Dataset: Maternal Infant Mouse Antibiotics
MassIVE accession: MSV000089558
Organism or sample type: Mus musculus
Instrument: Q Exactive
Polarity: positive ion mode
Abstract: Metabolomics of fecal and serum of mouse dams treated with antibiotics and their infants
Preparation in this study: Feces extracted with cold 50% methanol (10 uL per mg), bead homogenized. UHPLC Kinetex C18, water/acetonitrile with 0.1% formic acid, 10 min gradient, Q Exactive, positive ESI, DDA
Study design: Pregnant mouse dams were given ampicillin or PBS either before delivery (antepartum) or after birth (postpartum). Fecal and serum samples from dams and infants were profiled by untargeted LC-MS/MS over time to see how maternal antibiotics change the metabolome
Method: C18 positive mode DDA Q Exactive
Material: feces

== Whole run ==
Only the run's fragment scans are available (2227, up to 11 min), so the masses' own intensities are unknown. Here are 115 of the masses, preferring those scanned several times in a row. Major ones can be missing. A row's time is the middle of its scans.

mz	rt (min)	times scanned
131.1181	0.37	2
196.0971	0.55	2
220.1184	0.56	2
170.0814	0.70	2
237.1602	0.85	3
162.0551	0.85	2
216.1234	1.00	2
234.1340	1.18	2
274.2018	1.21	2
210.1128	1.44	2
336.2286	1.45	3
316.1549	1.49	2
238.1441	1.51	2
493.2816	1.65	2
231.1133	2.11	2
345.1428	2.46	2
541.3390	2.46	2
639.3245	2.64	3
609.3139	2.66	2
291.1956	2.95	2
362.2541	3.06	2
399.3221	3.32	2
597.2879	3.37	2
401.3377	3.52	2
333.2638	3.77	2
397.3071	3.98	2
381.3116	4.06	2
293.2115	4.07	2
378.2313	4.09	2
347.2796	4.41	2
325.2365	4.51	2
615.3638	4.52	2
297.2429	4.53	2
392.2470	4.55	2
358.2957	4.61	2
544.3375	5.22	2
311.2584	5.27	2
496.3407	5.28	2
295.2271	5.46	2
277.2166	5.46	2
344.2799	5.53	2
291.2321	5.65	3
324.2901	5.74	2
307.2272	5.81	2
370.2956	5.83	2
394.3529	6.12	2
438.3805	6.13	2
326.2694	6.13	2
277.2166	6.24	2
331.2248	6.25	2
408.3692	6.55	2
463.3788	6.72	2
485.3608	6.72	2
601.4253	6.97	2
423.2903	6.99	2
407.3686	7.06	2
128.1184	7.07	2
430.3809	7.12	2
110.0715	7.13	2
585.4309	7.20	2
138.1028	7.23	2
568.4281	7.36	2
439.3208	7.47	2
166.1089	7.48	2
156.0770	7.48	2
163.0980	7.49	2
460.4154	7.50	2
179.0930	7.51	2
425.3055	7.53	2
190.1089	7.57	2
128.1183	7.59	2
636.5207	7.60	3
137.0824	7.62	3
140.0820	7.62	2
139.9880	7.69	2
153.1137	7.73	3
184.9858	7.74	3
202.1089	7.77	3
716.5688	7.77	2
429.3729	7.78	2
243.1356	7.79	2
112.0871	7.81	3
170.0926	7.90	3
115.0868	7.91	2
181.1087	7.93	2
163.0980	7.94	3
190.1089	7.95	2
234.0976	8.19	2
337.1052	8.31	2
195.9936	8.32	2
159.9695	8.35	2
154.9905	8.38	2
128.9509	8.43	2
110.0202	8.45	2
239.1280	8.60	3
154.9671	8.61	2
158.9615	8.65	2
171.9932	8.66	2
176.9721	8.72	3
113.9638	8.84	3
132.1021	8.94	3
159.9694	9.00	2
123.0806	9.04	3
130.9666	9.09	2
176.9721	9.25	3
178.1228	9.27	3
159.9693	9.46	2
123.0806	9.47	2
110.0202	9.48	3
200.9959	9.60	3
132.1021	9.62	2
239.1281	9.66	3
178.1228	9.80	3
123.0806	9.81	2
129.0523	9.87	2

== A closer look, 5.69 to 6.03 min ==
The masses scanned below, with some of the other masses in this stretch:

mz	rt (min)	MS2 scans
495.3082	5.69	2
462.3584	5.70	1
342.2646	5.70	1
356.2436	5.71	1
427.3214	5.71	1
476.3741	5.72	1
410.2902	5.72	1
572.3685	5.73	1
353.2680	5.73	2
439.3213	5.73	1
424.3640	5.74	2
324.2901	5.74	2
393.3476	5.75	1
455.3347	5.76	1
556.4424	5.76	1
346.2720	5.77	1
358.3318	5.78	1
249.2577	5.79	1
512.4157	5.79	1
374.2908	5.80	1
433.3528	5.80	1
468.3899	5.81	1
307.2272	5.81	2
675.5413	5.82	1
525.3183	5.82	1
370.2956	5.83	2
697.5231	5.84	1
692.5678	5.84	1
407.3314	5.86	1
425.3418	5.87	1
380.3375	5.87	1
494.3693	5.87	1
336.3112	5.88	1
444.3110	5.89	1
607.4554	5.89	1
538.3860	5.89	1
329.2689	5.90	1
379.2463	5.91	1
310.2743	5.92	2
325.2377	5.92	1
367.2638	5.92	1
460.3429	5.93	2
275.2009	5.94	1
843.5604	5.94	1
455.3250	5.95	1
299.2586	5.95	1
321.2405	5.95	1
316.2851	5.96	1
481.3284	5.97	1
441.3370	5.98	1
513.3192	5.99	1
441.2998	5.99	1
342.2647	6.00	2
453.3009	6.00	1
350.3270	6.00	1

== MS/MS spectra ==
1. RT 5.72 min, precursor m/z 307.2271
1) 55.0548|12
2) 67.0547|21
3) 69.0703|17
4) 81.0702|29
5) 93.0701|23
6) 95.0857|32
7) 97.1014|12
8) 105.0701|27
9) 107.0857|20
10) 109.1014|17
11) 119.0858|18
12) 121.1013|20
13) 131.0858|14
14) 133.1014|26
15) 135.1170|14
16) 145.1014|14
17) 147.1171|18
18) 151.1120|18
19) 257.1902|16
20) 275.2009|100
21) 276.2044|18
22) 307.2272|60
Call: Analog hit: FA 18:2;O3 | [M+H-2H2O]+ | delta +14.0157 | +CH2. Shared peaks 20, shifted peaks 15. That gives C19H31O3+. Reads as one more CH2 (methylated form or homolog). The formula is firmer than the structure.
Peak assignments: 55.0548 C4H7+; 67.0547 C5H7+; 69.0703 C5H9+; 81.0702 C6H9+; 93.0701 C7H9+; 95.0857 C7H11+; 97.1014 C7H13+; 105.0701 C8H9+; 107.0857 C8H11+; 109.1014 C8H13+ loss of C11H18O3; 119.0858 C9H11+ loss of C10H20O3; 131.0858 C10H11+ loss of C9H20O3; 145.1014 C11H13+ loss of C8H18O3; 147.1171 C11H15+ loss of C8H16O3; 151.1120 C10H15O+ loss of C9H16O2; 257.1902 C18H25O+; 275.2009 C18H27O2+ loss of CH4O; 307.2272 precursor

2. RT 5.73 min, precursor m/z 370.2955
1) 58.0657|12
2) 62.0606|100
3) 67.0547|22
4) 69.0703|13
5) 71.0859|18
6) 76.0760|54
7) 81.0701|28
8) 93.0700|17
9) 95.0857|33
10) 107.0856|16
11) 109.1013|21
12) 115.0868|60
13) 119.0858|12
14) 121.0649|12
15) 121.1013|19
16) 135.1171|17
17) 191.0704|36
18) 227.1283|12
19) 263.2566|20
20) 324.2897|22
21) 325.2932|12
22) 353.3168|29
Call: Composition C21H40NO4+; not identified further. Confidence 1.00.
Peak assignments: 67.0547 C5H7+; 69.0703 C5H9+; 71.0859 C5H11+; 81.0701 C6H9+; 93.0700 C7H9+; 95.0857 C7H11+; 107.0856 C8H11+; 109.1013 C8H13+; 119.0858 C9H11+; 121.0649 C8H9O+; 227.1283 C12H19O4+ loss of C9H21N; 324.2897 C20H38NO2+ loss of CH2O2

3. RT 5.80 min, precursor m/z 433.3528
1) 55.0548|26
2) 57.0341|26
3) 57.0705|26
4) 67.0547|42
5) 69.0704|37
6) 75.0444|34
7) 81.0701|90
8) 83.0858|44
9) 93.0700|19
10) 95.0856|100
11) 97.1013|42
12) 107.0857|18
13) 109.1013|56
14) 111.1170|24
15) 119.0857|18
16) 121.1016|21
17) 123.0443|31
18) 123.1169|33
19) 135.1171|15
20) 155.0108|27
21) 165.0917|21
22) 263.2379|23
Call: Ion C24H49O6+, likely [M+H]+ of C24H48O6; structure open. Confidence 0.73.
Peak assignments: 55.0548 C4H7+; 57.0341 C3H5O+; 57.0705 C4H9+; 67.0547 C5H7+; 69.0704 C5H9+; 75.0444 C3H7O2+; 81.0701 C6H9+; 83.0858 C6H11+; 93.0700 C7H9+; 95.0856 C7H11+; 97.1013 C7H13+; 107.0857 C8H11+; 109.1013 C8H13+; 111.1170 C8H15+; 119.0857 C9H11+; 123.0443 C7H7O2+; 123.1169 C9H15+; 165.0917 C10H13O2+

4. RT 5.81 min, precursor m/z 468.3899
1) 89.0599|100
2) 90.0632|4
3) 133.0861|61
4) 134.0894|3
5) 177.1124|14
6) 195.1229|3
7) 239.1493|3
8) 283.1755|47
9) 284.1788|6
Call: Ion C24H54NO7+, likely [M+NH4]+ of C24H50O7; structure open. Confidence 0.89. Class: Organooxygen compounds.
Chance of each structure for C24H50O7 [M+NH4]+: Hexaethylene glycol monododecyl ether, CCCCCCCCCCCCOCCOCCOCCOCCOCCOCCO, p=0.15; CCCCCCCCCCC(C)OCCOCCOCCOCCOCCOCCO (in silico), p=0.05; CCCCCCCC(CCCC)OCCOCCOCCOCCOCCOCCO, p=0.04; other, p=0.76
Peak assignments: 283.1755 C12H27O7+ loss of C12H27N

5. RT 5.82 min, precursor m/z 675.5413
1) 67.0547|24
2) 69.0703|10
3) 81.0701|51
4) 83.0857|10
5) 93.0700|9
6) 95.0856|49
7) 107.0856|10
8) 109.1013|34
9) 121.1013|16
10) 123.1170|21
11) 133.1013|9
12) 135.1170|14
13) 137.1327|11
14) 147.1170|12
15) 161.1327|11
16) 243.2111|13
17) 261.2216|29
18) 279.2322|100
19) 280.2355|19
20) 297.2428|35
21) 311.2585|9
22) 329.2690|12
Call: Ranked ion formulas (unconfirmed): C38H75O9+ 0.87. If right, neutral C38H74O9, [M+H]+. Under C38H75O9+: fragment formulas: 329.2690 C19H37O4+, 311.2585 C19H35O3+, 297.2428 C18H33O3+, 279.2322 C18H31O2+, 261.2216 C18H29O+, 243.2111 C18H27+, 161.1327 C12H17+, 147.1170 C11H15+, 137.1327 C10H17+, 123.1170 C9H15+, 109.1013 C8H13+, 107.0856 C8H11+, 95.0856 C7H11+, 93.0700 C7H9+, 83.0857 C6H11+, 81.0701 C6H9+, 69.0703 C5H9+, 67.0547 C5H7+. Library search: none.

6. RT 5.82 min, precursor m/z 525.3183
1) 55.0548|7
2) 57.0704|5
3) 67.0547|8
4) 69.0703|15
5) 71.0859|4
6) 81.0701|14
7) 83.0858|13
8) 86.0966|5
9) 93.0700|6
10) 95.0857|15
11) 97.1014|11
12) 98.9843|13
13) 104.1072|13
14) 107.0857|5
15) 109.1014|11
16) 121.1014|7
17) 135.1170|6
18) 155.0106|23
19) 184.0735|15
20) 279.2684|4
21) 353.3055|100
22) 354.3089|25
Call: Tentatively the lipid LPG 19:1 (C25H49O9P, [M+H]+). Confidence 0.58.
Peak assignments: 55.0548 C4H7+; 57.0704 C4H9+; 67.0547 C5H7+; 69.0703 C5H9+; 71.0859 C5H11+; 81.0701 C6H9+; 83.0858 C6H11+; 93.0700 C7H9+; 95.0857 C7H11+; 97.1014 C7H13+; 98.9843 H4O4P+; 107.0857 C8H11+; 109.1014 C8H13+; 155.0106 C3H8O5P+; 353.3055 C22H41O3+ loss of C3H9O6P

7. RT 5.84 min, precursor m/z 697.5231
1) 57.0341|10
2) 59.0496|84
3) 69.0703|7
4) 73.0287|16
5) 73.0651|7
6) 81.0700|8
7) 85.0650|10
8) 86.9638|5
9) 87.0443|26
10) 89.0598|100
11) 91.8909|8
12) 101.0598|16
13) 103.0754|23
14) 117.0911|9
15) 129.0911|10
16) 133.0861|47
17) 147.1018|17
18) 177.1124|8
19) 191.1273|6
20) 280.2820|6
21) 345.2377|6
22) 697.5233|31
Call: Fragments with one fitting formula: 147.1018 C7H15O3+, 129.0911 C7H13O2+, 117.0911 C6H13O2+, 103.0754 C5H11O2+, 101.0598 C5H9O2+, 89.0598 C4H9O2+, 87.0443 C4H7O2+, 85.0650 C5H9O+, 81.0700 C6H9+, 73.0651 C4H9O+, 73.0287 C3H5O2+, 69.0703 C5H9+, 59.0496 C3H7O+, 57.0341 C3H5O+. Commonly read as 89.0598 (polyethylene glycol unit), though other structures fit. Ranked ion formulas (unconfirmed): C38H74NaO9+ 0.24. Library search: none.

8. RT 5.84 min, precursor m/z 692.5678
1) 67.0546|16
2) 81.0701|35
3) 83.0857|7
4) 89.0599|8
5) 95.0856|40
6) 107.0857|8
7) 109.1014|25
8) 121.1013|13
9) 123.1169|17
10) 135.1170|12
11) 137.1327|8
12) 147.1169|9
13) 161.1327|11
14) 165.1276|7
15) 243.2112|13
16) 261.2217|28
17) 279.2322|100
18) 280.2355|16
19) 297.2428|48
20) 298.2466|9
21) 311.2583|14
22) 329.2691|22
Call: Best ion formula, uncertain: C38H78NO9+. Confidence 0.50.
Peak assignments: 67.0546 C5H7+; 81.0701 C6H9+; 83.0857 C6H11+; 95.0856 C7H11+; 107.0857 C8H11+; 109.1014 C8H13+; 123.1169 C9H15+; 137.1327 C10H17+; 147.1169 C11H15+; 161.1327 C12H17+; 165.1276 C11H17O+; 243.2112 C18H27+; 261.2217 C18H29O+; 279.2322 C18H31O2+; 297.2428 C18H33O3+; 311.2583 C19H35O3+; 329.2691 C19H37O4+

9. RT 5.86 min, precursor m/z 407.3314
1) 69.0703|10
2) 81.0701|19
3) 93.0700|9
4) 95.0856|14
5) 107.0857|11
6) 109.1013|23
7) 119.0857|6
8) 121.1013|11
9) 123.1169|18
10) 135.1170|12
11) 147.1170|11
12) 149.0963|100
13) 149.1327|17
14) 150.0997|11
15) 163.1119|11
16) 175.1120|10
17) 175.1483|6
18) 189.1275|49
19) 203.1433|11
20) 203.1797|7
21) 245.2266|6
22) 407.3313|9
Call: Best ion formula, uncertain: C29H43O+. Another ion of the same compound would help confirm this. Confidence 0.81.
Peak assignments: 69.0703 C5H9+; 81.0701 C6H9+; 93.0700 C7H9+; 95.0856 C7H11+; 107.0857 C8H11+; 109.1013 C8H13+; 119.0857 C9H11+; 123.1169 C9H15+; 147.1170 C11H15+; 149.0963 C10H13O+; 149.1327 C11H17+; 163.1119 C11H15O+; 175.1120 C12H15O+; 175.1483 C13H19+; 189.1275 C13H17O+; 203.1433 C14H19O+; 203.1797 C15H23+; 245.2266 C18H29+ loss of C11H14O; 407.3313 precursor

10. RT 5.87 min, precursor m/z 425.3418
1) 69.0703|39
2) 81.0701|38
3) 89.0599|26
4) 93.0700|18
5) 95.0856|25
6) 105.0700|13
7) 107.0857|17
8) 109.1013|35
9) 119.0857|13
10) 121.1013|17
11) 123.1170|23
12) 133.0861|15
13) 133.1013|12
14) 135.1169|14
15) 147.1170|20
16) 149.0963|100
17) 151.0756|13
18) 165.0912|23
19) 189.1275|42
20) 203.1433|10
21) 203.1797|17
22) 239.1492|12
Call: Tentatively alpha-Tocotrienol, CC(C)=CCCC(C)=CCCC(C)=CCCC1(C)CCc2c(C)c(O)c(C)c(C)c2O1 or a related isomer (C29H44O2, [M+H]+). Confidence 0.51. Class: Prenol lipids.
Chance of each structure for C29H44O2 [M+H]+: alpha-Tocotrienol, CC(C)=CCCC(C)=CCCC(C)=CCCC1(C)CCc2c(C)c(O)c(C)c(C)c2O1, p=0.31; CC(=CCCC(C)=CCCC(C)=CCCC1(C)CCc2c(C)cc(C)c(C)c2O1)CO (in silico), p=0.06; CC(C)C1=C2C3CCC4C(C)(CCC5C(C)(C)CCCC54C)C3CCC2(C=O)CC1=O, p=0.03; other, p=0.60
Peak assignments: 69.0703 C5H9+; 81.0701 C6H9+; 93.0700 C7H9+; 95.0856 C7H11+; 105.0700 C8H9+; 107.0857 C8H11+; 109.1013 C8H13+; 119.0857 C9H11+; 123.1170 C9H15+; 147.1170 C11H15+; 149.0963 C10H13O+; 151.0756 C9H11O2+; 165.0912 C10H13O2+; 189.1275 C13H17O+; 203.1433 C14H19O+; 203.1797 C15H23+

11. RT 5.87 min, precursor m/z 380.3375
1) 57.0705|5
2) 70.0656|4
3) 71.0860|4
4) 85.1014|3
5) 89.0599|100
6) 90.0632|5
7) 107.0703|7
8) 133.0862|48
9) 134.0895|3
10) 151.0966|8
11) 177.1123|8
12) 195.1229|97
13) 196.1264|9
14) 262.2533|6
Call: Tentatively 3,6,9,12-Tetraoxatetracosan-1-ol, CCCCCCCCCCCCOCCOCCOCCOCCO or a related isomer (C20H42O5, [M+NH4]+). Confidence 0.69. Class: Organooxygen compounds.
Peak assignments: 57.0705 C4H9+; 71.0860 C5H11+; 107.0703 C4H11O3+; 151.0966 C6H15O4+; 195.1229 C8H19O5+ loss of C12H27N; 262.2533 C18H32N+

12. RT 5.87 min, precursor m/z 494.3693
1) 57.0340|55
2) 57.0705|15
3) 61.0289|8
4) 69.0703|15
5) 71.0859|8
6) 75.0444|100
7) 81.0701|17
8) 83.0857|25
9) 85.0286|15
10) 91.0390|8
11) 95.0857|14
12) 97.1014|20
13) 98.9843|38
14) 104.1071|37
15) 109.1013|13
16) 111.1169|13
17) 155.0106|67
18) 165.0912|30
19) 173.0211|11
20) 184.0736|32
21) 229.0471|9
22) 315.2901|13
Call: Fragments with one fitting formula: 165.0912 C10H13O2+, 111.1169 C8H15+, 109.1013 C8H13+, 104.1071 C5H14NO+, 97.1014 C7H13+, 95.0857 C7H11+, 91.0390 C3H7O3+, 85.0286 C4H5O2+, 83.0857 C6H11+, 81.0701 C6H9+, 75.0444 C3H7O2+, 71.0859 C5H11+, 69.0703 C5H9+, 61.0289 C2H5O2+, 57.0340 C3H5O+. Commonly read as 104.1071 (choline), though other structures fit. Formula: undetermined. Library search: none.

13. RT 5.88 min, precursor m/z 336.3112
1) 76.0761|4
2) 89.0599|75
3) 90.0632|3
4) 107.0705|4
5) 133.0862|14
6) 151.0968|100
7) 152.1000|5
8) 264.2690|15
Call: Likely Triethylene Glycol Monododecyl Ether, CCCCCCCCCCCCOCCOCCOCCO or a close isomer (C18H38O4, [M+NH4]+). Confidence 0.81. Class: Organooxygen compounds.
Chance of each structure for C18H38O4 [M+NH4]+: Triethylene Glycol Monododecyl Ether, CCCCCCCCCCCCOCCOCCOCCO, p=0.50; other, p=0.50
Peak assignments: 107.0705 C4H11O3+; 151.0968 C6H15O4+ loss of C12H27N; 264.2690 C18H34N+

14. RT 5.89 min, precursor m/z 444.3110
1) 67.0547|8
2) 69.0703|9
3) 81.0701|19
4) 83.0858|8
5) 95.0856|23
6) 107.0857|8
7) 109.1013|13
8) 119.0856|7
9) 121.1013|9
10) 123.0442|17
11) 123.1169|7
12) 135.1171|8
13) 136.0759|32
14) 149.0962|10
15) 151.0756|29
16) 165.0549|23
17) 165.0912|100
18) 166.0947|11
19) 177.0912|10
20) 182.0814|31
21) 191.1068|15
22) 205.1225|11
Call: Tentatively the lipid FA 18:2 amide of tyrosine (C27H41NO4, [M+H]+). Confidence 0.68.
Peak assignments: 67.0547 C5H7+; 69.0703 C5H9+; 81.0701 C6H9+; 83.0858 C6H11+; 95.0856 C7H11+; 107.0857 C8H11+; 109.1013 C8H13+; 119.0856 C9H11+; 123.0442 C7H7O2+; 123.1169 C9H15+; 136.0759 C8H10NO+; 149.0962 C10H13O+; 151.0756 C9H11O2+; 165.0549 C9H9O3+; 165.0912 C10H13O2+; 177.0912 C11H13O2+; 182.0814 C9H12NO3+; 191.1068 C12H15O2+; 205.1225 C13H17O2+

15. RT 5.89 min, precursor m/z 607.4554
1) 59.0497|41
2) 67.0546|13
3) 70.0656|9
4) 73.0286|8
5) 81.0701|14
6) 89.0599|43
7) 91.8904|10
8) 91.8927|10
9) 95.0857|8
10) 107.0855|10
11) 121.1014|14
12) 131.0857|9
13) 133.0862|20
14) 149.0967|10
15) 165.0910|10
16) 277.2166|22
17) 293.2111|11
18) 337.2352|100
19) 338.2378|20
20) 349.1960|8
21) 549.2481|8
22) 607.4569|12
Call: Best ion formula, uncertain: C34H64NaO7+.
Peak assignments: 59.0497 C3H7O+; 67.0546 C5H7+; 73.0286 C3H5O2+; 81.0701 C6H9+; 95.0857 C7H11+; 107.0855 C8H11+; 131.0857 C10H11+; 149.0967 C10H13O+; 165.0910 C10H13O2+; 277.2166 C18H29O2+; 293.2111 C18H29O3+; 337.2352 C18H34NaO4+; 607.4569 precursor

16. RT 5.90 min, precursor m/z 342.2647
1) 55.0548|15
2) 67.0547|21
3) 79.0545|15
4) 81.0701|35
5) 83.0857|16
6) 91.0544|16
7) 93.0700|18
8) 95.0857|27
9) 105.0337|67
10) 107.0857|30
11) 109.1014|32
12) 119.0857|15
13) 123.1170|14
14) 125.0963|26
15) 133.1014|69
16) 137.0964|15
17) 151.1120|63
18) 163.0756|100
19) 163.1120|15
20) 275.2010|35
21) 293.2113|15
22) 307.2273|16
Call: Tentatively the lipid FA 18:3;O2 methyl ester (C19H32O4, [M+NH4]+). Confidence 0.66.
Peak assignments: 55.0548 C4H7+; 67.0547 C5H7+; 79.0545 C6H7+; 81.0701 C6H9+; 83.0857 C6H11+; 91.0544 C7H7+; 93.0700 C7H9+; 95.0857 C7H11+; 105.0337 C7H5O+; 107.0857 C8H11+; 109.1014 C8H13+; 119.0857 C9H11+; 123.1170 C9H15+; 125.0963 C8H13O+; 137.0964 C9H13O+; 151.1120 C10H15O+ loss of C9H21NO3; 163.0756 C10H11O2+; 163.1120 C11H15O+; 275.2010 C18H27O2+; 293.2113 C18H29O3+; 307.2273 C19H31O3+ loss of H2O + NH3

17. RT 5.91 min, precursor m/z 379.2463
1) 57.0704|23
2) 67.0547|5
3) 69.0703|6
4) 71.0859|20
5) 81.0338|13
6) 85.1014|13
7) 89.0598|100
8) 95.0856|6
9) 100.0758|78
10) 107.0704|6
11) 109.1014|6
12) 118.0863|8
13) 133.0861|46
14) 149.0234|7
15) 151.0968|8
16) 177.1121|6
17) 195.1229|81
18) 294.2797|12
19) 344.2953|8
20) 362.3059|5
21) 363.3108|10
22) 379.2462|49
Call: Best ion formula, uncertain: C20H36NaO5+. Another ion of the same compound would help confirm this. Confidence 0.81.
Peak assignments: 57.0704 C4H9+; 67.0547 C5H7+; 69.0703 C5H9+; 71.0859 C5H11+; 81.0338 C5H5O+; 85.1014 C6H13+; 95.0856 C7H11+; 107.0704 C4H11O3+; 109.1014 C8H13+; 151.0968 C6H15O4+; 195.1229 C8H19O5+ loss of C12H17Na; 379.2462 precursor

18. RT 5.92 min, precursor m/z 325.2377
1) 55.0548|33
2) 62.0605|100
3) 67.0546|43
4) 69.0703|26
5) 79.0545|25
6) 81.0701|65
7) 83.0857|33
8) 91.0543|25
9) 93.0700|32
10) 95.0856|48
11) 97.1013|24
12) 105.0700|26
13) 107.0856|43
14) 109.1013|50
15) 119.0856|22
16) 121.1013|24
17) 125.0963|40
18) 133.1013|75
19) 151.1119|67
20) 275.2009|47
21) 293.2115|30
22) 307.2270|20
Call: Comes out with scan 16, and the two masses fit one molecule, C19H32O4, as [M+NH4]+ there and [M+H]+ here. That would make the ion C19H33O4+.
Peak assignments: 55.0548 C4H7+; 67.0546 C5H7+; 69.0703 C5H9+; 79.0545 C6H7+; 81.0701 C6H9+; 83.0857 C6H11+; 91.0543 C7H7+; 93.0700 C7H9+; 95.0856 C7H11+; 97.1013 C7H13+; 105.0700 C8H9+; 107.0856 C8H11+; 109.1013 C8H13+; 119.0856 C9H11+; 125.0963 C8H13O+; 151.1119 C10H15O+ loss of C9H18O3; 275.2009 C18H27O2+; 293.2115 C18H29O3+ loss of CH4O; 307.2270 C19H31O3+ loss of H2O

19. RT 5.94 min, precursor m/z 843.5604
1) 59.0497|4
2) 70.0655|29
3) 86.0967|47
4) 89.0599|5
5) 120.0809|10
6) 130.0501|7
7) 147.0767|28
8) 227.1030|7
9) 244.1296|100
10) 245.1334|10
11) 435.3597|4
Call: Best ion formula, uncertain: C45H75N6O9+. Confidence 0.79. Class: Polypeptides.
Peak assignments: 59.0497 C3H7O+; 70.0655 C4H8N+; 86.0967 C5H12N+; 120.0809 C8H10N+; 130.0501 C5H8NO3+; 147.0767 C5H11N2O3+; 227.1030 C10H15N2O4+; 244.1296 C10H18N3O4+

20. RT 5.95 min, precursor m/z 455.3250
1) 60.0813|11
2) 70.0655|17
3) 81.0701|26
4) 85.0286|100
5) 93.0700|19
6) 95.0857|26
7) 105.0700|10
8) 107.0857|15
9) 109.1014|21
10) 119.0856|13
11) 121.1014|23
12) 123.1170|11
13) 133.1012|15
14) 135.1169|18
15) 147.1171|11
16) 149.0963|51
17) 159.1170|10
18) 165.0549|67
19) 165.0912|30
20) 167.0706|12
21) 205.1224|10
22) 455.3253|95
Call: Ion C26H44N2NaO3+, likely [M+Na]+ of C26H44N2O3; structure open. Another ion of the same compound would help confirm this. Confidence 0.81.
Peak assignments: 60.0813 C3H10N+; 70.0655 C4H8N+; 81.0701 C6H9+; 85.0286 C4H5O2+; 93.0700 C7H9+; 95.0857 C7H11+; 105.0700 C8H9+; 107.0857 C8H11+; 109.1014 C8H13+; 119.0856 C9H11+; 123.1170 C9H15+; 147.1171 C11H15+; 149.0963 C10H13O+; 159.1170 C12H15+; 165.0549 C9H9O3+; 165.0912 C10H13O2+; 167.0706 C9H11O3+; 205.1224 C13H17O2+; 455.3253 precursor

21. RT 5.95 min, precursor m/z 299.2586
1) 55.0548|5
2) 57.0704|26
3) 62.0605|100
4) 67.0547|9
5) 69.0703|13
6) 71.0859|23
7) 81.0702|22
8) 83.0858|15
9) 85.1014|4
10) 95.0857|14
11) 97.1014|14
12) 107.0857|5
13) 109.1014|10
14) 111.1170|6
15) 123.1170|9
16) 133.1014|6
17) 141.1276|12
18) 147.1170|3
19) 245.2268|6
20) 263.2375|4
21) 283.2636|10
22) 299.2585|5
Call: Ion C18H35O3+, likely [M+H]+ of C18H34O3; structure open. Confidence 0.80. Class: Fatty Acyls.
Chance of each structure for C18H34O3 [M+H]+: 9-Oxooctadecanoic acid, CCCCCCCCCC(=O)CCCCCCCC(=O)O, p=0.46; 10-Oxooctadecanoic acid, CCCCCCCCC(=O)CCCCCCCCC(=O)O, p=0.05; FA 18:1+1O, CCCCCCCCC1OC1CCCCCCCC(=O)O, p=0.04; other, p=0.45
Peak assignments: 55.0548 C4H7+; 57.0704 C4H9+; 67.0547 C5H7+; 69.0703 C5H9+; 71.0859 C5H11+; 81.0702 C6H9+; 83.0858 C6H11+; 95.0857 C7H11+; 97.1014 C7H13+; 107.0857 C8H11+; 109.1014 C8H13+ loss of C10H22O3; 111.1170 C8H15+ loss of C10H20O3; 123.1170 C9H15+ loss of C9H20O3; 141.1276 C9H17O+ loss of C9H18O2; 245.2268 C18H29+ loss of 3 H2O; 299.2585 precursor

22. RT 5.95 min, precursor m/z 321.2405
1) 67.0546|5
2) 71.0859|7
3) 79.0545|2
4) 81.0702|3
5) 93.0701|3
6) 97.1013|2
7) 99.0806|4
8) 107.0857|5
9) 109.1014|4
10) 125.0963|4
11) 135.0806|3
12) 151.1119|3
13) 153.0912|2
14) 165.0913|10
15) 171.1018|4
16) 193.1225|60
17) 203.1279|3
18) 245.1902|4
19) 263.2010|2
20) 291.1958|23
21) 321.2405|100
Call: Comes out with scan 21, and together they fit one molecule, C18H34O3, as [M+H]+ there and [M+Na]+ here. So this ion is probably C18H34NaO3+.

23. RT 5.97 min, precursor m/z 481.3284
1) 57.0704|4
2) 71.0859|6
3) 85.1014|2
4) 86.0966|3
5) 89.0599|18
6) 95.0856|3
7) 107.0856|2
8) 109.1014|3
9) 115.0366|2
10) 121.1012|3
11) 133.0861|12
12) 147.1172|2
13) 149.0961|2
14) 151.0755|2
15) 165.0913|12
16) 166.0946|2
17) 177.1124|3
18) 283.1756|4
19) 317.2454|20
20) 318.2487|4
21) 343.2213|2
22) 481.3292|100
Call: Fragments with one fitting formula: 165.0913 C10H13O2+, 151.0755 C9H11O2+, 149.0961 C10H13O+, 147.1172 C11H15+, 109.1014 C8H13+, 107.0856 C8H11+, 95.0856 C7H11+, 89.0599 C4H9O2+, 86.0966 C5H12N+, 85.1014 C6H13+, 71.0859 C5H11+, 57.0704 C4H9+. Commonly read as 89.0599 (polyethylene glycol unit), though other structures fit. Formula: undetermined. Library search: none.

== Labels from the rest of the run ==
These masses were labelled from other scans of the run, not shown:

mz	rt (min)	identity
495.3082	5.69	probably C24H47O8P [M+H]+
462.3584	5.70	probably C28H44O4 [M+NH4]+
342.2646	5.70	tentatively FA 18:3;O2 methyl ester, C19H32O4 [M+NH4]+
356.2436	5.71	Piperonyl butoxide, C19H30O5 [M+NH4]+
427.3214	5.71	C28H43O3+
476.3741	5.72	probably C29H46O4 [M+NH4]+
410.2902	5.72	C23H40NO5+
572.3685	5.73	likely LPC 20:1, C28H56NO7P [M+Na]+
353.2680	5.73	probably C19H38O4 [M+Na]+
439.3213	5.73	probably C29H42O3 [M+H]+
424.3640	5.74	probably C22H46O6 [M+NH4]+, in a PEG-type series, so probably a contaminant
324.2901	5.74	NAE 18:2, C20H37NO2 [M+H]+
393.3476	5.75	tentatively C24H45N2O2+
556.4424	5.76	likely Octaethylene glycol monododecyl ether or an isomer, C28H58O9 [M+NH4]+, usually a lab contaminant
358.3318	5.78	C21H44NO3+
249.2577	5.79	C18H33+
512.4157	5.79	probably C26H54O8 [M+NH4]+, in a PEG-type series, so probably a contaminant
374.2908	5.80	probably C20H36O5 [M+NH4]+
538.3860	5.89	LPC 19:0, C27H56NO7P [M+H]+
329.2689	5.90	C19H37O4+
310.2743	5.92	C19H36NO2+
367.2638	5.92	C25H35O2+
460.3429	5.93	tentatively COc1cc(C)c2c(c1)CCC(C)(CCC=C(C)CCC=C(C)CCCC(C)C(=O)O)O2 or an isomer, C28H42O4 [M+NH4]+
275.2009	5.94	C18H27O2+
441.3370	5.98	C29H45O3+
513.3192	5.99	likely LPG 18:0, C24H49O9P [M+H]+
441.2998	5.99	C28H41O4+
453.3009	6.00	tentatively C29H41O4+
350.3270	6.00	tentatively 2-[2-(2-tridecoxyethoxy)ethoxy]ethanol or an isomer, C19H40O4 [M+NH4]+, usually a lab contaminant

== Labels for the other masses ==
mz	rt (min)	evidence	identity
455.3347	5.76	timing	probably [M+Na]+ of the molecule that gives 433.3528 (C24H48O6)
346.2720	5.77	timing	probably [M+Na]+ of the molecule that gives 324.2901 (NAE 18:2)
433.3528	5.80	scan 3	probably C24H48O6 [M+H]+
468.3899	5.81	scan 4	probably C24H50O7 [M+NH4]+, in a PEG-type series, so probably a contaminant
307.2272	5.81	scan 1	C19H31O3+
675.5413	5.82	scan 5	unassigned
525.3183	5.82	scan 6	tentatively LPG 19:1, C25H49O9P [M+H]+
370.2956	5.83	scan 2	C21H40NO4+
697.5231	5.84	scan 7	unassigned
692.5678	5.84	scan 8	tentatively C38H78NO9+
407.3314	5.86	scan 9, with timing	probably [M+H-H2O]+ of the molecule that gives 425.3418 (tentatively alpha-Tocotrienol or an isomer)
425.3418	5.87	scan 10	tentatively alpha-Tocotrienol or an isomer, C29H44O2 [M+H]+
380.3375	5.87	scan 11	tentatively 3,6,9,12-Tetraoxatetracosan-1-ol or an isomer, C20H42O5 [M+NH4]+, usually a lab contaminant
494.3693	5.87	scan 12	unassigned
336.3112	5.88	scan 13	likely Triethylene Glycol Monododecyl Ether or an isomer, C18H38O4 [M+NH4]+, usually a lab contaminant
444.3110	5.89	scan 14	tentatively FA 18:2 amide of tyrosine, C27H41NO4 [M+H]+
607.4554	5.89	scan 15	tentatively C34H64NaO7+
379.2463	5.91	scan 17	tentatively C20H36NaO5+
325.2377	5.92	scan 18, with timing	probably [M+H]+ of the molecule that gives 342.2647 (tentatively FA 18:3;O2 methyl ester)
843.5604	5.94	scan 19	tentatively C45H75N6O9+
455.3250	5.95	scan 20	probably C26H44N2O3 [M+Na]+
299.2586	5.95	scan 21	probably C18H34O3 [M+H]+
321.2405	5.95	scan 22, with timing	probably [M+Na]+ of the molecule that gives 299.2586 (C18H34O3)
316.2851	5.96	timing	probably [M+NH4]+ of the molecule that gives 299.2586 (C18H34O3)
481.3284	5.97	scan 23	unassigned
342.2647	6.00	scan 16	tentatively FA 18:3;O2 methyl ester, C19H32O4 [M+NH4]+

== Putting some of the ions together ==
- At 5.74 min, 2 masses probably come from one molecule, NAE 18:2 (C20H37NO2): 324.2901 [M+H]+ and 346.2720 [M+Na]+.
- At 5.80 min, 2 masses probably come from one molecule, C24H48O6: 433.3528 [M+H]+ and 455.3347 [M+Na]+.
- At 5.87 min, 2 masses probably come from one molecule, tentatively alpha-Tocotrienol or an isomer (C29H44O2): 425.3418 [M+H]+ and 407.3314 [M+H-H2O]+.
- At 5.95 min, 3 masses probably come from one molecule, C18H34O3: 299.2586 [M+H]+, 321.2405 [M+Na]+ and 316.2851 [M+NH4]+.
- At 6.00 min, 2 masses probably come from one molecule, tentatively FA 18:3;O2 methyl ester (C19H32O4): 342.2647 [M+NH4]+ and 325.2377 [M+H]+.